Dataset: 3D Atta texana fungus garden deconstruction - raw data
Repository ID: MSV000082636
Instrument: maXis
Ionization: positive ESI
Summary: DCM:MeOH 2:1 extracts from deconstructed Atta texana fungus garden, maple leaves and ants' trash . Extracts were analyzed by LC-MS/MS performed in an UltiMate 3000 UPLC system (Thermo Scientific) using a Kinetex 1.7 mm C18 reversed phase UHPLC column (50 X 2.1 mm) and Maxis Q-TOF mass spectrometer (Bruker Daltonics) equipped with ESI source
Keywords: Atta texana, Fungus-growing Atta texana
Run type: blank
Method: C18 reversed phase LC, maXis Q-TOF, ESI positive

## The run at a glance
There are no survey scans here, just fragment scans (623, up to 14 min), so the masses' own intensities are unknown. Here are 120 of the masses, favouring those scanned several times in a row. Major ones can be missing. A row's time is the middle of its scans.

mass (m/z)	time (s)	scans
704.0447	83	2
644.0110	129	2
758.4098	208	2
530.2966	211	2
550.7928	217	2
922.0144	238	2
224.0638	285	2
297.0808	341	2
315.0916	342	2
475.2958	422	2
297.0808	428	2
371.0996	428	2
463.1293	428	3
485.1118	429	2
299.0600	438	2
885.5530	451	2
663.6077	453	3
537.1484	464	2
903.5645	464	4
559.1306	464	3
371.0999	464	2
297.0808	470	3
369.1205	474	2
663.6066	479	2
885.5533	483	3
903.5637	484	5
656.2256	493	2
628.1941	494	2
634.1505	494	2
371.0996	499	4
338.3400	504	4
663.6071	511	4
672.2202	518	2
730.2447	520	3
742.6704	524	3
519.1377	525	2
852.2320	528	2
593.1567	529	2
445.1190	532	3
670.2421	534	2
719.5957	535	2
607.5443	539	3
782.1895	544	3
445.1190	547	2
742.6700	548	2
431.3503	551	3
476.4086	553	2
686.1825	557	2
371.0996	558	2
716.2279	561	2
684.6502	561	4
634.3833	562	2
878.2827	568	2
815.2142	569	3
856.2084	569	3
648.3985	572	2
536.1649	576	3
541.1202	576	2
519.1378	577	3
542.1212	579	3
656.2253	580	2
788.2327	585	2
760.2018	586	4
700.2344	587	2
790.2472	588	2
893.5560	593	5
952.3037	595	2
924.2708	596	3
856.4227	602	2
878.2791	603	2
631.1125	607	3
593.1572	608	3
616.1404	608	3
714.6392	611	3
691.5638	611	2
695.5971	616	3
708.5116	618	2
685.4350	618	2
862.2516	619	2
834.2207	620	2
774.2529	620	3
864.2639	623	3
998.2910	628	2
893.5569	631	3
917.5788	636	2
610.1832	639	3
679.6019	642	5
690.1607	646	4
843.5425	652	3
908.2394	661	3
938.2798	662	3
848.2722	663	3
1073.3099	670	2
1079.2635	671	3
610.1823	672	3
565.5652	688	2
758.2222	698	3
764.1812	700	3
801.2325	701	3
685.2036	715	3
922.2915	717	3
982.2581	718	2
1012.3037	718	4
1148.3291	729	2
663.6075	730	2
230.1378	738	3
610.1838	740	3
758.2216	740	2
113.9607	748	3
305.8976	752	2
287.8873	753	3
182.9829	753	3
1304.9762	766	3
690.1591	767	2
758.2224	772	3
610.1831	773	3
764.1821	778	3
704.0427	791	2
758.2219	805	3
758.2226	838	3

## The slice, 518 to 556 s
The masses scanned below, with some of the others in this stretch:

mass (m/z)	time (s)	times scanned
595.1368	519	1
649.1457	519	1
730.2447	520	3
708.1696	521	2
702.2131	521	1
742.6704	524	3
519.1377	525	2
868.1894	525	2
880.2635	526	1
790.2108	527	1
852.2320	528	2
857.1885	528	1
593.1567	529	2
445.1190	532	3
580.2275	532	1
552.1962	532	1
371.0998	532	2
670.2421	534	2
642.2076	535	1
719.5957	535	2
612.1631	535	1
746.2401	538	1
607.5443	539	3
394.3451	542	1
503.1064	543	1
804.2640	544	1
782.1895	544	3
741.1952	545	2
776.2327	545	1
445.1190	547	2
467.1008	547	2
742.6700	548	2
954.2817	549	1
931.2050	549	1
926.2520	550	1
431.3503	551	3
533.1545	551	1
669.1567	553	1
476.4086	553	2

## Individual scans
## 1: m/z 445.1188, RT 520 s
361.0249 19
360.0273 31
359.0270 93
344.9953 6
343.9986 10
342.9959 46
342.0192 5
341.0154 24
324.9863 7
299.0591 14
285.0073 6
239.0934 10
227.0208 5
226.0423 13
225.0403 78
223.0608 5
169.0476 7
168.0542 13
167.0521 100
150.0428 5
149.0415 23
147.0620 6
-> Reads as siloxane background ion. Confidence 0.95.

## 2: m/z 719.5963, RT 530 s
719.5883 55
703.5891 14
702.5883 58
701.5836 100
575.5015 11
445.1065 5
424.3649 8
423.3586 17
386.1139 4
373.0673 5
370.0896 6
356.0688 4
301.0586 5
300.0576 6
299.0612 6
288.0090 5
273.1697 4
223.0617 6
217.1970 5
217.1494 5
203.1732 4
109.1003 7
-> Neutral losses: H2O to 701.5836. Small ions: 109.1003 C8H13+. Formula: undetermined. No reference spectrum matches.

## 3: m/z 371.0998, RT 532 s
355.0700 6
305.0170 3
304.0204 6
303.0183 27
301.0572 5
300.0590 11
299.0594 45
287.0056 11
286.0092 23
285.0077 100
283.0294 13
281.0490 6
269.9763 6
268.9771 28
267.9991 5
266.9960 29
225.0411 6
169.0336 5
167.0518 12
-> Reads as siloxane background ion. Confidence 0.95.

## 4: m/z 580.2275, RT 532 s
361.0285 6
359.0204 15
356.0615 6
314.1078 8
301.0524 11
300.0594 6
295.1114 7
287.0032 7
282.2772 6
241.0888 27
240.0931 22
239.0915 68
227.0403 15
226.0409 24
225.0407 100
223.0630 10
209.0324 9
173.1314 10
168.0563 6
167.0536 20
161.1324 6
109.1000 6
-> Reads as siloxane background ion. Confidence 0.95.

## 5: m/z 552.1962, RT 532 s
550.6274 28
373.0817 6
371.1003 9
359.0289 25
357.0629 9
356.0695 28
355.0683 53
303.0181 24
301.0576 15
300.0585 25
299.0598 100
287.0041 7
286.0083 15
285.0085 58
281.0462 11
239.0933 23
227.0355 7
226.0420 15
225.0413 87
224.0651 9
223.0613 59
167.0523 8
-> Reads as siloxane background ion. Confidence 0.95.

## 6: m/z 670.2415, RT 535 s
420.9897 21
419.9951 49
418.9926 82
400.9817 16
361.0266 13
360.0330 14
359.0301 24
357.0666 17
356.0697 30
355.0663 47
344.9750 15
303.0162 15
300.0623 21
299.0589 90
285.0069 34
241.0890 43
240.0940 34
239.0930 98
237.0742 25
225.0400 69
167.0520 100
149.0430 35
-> Reads as siloxane background ion. Confidence 0.95.

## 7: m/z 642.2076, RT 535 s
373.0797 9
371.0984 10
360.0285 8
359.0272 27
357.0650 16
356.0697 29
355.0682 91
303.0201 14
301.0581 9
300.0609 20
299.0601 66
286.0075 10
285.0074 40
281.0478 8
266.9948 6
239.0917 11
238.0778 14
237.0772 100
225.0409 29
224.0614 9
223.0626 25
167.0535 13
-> Reads as siloxane background ion. Confidence 0.95.

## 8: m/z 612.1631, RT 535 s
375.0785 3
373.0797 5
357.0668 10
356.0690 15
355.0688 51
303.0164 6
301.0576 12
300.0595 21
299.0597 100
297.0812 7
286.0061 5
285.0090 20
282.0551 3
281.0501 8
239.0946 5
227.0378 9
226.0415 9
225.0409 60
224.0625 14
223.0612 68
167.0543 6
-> Reads as siloxane background ion. Confidence 0.95.

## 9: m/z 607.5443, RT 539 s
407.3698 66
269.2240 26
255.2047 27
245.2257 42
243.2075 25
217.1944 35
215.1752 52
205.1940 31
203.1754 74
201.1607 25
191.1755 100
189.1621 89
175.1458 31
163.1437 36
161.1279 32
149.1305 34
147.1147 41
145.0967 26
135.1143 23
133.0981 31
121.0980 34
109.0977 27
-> Ion C42H71O2+, likely [M+H]+ of C42H70O2; structure open. Much of the strong signal is not assigned to this ion.

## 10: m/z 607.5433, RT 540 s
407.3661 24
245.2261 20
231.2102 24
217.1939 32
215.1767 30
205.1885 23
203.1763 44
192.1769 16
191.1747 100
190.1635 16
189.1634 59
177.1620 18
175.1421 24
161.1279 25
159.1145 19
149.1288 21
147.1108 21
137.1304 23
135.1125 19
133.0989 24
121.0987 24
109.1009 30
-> Ion C42H71O2+, likely [M+H]+ of C42H70O2; structure open. Much of the strong signal is not assigned to this ion.

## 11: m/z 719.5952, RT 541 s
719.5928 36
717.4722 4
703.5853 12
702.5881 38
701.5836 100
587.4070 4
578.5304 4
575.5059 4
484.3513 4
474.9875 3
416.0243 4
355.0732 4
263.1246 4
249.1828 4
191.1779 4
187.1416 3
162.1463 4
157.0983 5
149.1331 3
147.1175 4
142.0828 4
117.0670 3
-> Neutral losses: H2O to 701.5836. Tentative formulas, best first: C46H80NaO4+, score 0.24. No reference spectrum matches.

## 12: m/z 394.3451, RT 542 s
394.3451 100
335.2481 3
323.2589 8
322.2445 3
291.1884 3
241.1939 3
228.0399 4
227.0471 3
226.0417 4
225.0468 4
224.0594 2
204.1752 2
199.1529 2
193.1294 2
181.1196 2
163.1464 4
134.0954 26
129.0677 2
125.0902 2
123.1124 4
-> [M+H]+ of C28H43N; best candidate, uncertain: DODPA, CC(C)(C)CC(C)(C)c1ccc(Nc2ccc(C(C)(C)CC(C)(C)C)cc2)cc1. A better scan would help confirm this. Confidence 0.64.
Chance of each structure for C28H43N [M+H]+: 64% DODPA, CC(C)(C)CC(C)(C)c1ccc(Nc2ccc(C(C)(C)CC(C)(C)C)cc2)cc1 | 10% CCCCCC(C)(C)c1ccc(Nc2ccc(C(C)(C)CCCCC)cc2)cc1 | 3% CCC(C)(C)C(C)(C)c1ccc(Nc2ccc(C(C)(C)C(C)(C)CC)cc2)cc1 | 23% none of these
Assigned peaks: 134.0954 C9H12N+ | 204.1752 C14H22N+ loss of C14H22 | 241.1939 C18H25+ loss of C10H19N | 323.2589 C23H33N+• | 394.3451 C28H44N+ precursor

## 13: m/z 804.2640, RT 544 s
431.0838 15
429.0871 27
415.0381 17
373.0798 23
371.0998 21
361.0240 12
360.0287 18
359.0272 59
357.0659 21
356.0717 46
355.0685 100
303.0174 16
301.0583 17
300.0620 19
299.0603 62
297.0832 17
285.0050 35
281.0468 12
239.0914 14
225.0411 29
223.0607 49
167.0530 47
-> Reads as siloxane background ion. Confidence 0.95.

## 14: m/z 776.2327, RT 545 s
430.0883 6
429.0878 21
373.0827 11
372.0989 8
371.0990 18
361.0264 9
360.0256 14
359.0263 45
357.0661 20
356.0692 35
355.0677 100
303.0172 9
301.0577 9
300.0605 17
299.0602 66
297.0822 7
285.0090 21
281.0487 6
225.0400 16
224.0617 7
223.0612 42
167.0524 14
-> Reads as siloxane background ion. Confidence 0.95.

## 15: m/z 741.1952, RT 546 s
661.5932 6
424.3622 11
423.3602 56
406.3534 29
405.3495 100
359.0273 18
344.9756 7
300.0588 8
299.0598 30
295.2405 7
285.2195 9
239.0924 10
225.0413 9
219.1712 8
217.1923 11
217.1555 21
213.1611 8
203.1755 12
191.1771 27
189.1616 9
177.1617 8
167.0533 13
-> Reads as siloxane background ion. A better scan would help confirm this. Confidence 0.93.

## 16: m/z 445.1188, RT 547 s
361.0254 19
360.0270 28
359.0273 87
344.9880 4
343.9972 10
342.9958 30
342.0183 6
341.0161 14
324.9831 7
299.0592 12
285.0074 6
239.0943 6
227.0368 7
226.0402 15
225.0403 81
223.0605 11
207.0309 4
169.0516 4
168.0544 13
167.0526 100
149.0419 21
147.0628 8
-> Reads as siloxane background ion. Confidence 0.95.

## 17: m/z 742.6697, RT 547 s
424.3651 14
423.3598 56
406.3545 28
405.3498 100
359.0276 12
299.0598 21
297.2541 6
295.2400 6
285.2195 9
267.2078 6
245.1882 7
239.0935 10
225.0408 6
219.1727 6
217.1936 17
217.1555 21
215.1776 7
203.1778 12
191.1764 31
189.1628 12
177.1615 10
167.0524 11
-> The ion is C48H88NO4+. A better scan would help confirm this.

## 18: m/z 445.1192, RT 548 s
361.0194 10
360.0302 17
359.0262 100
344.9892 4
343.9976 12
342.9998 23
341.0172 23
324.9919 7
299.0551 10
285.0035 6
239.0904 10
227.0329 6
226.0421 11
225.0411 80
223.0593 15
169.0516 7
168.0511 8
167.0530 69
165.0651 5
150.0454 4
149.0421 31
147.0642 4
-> Reads as siloxane background ion. Confidence 0.95.

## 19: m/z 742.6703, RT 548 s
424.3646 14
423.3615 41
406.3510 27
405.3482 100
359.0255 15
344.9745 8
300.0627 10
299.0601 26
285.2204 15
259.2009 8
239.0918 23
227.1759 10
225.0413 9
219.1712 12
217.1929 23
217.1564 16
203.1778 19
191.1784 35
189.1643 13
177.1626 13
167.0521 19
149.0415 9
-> The ion is C48H88NO4+. A better scan would help confirm this.

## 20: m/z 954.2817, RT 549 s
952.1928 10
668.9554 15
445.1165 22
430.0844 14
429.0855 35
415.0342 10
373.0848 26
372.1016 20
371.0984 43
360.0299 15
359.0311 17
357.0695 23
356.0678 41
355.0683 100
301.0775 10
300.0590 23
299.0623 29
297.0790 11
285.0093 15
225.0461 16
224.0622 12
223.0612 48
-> Reads as siloxane background ion. Confidence 0.95.

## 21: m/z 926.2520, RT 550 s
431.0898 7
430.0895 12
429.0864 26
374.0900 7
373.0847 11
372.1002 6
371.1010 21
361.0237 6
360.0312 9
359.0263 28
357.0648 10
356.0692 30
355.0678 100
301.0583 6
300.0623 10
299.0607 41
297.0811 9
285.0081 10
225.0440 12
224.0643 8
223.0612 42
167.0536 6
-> Reads as siloxane background ion. Confidence 0.95.

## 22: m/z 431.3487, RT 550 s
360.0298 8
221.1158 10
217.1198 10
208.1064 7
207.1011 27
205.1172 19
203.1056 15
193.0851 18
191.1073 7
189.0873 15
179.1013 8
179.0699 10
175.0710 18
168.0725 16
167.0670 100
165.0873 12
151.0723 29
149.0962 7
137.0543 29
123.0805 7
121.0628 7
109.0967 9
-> The ion is C28H47O3+. A better scan would help confirm this. Much of the strong signal is not assigned to this ion.

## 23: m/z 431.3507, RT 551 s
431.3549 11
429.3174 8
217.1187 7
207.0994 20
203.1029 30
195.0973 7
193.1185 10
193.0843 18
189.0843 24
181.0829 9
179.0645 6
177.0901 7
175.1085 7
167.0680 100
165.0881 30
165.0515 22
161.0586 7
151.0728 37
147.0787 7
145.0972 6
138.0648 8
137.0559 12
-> Best ion formula, uncertain: C28H47O3+. A better scan would help confirm this. Much of the strong signal is not assigned to this ion.

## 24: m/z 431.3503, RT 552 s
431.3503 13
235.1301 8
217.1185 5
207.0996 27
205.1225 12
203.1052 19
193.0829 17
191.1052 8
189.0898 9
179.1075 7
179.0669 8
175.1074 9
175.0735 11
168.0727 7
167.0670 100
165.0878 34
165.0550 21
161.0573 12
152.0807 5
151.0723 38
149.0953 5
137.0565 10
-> The ion is C28H47O3+. A better scan would help confirm this. Much of the strong signal is not assigned to this ion.

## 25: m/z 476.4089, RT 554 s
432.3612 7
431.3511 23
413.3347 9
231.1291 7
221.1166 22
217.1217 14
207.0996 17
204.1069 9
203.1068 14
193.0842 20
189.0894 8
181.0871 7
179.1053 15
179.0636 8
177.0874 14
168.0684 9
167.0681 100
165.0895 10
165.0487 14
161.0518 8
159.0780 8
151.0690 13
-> Best ion formula, uncertain: C30H54NO3+. Much of the strong signal is not assigned to this ion.

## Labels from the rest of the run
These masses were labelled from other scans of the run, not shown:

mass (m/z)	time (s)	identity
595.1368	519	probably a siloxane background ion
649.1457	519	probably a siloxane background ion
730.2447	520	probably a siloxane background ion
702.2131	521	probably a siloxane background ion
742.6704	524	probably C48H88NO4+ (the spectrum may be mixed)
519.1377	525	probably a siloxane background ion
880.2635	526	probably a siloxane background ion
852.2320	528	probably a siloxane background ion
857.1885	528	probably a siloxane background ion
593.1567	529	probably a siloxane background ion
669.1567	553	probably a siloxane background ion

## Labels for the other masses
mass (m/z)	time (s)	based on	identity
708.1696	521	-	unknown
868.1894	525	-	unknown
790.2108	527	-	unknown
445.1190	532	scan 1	probably a siloxane background ion
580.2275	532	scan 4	probably a siloxane background ion
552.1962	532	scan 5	probably a siloxane background ion
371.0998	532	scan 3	probably a siloxane background ion
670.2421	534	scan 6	probably a siloxane background ion
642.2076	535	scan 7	probably a siloxane background ion
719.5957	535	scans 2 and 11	unknown
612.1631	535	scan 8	probably a siloxane background ion
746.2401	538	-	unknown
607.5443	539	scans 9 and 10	probably C42H70O2 [M+H]+ (the spectrum may be mixed)
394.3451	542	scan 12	tentatively DODPA, C28H43N [M+H]+, usually a lab contaminant
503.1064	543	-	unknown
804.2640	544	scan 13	probably a siloxane background ion
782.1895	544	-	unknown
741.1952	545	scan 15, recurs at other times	probably a siloxane background ion (perhaps background, or a peak's tail)
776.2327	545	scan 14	probably a siloxane background ion
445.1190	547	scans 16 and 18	probably a siloxane background ion
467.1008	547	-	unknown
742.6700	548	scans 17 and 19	probably C48H88NO4+
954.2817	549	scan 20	probably a siloxane background ion
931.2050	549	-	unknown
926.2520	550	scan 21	probably a siloxane background ion
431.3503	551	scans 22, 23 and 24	probably C28H47O3+ (the spectrum may be mixed)
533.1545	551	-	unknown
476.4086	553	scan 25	tentatively C30H54NO3+ (the spectrum may be mixed)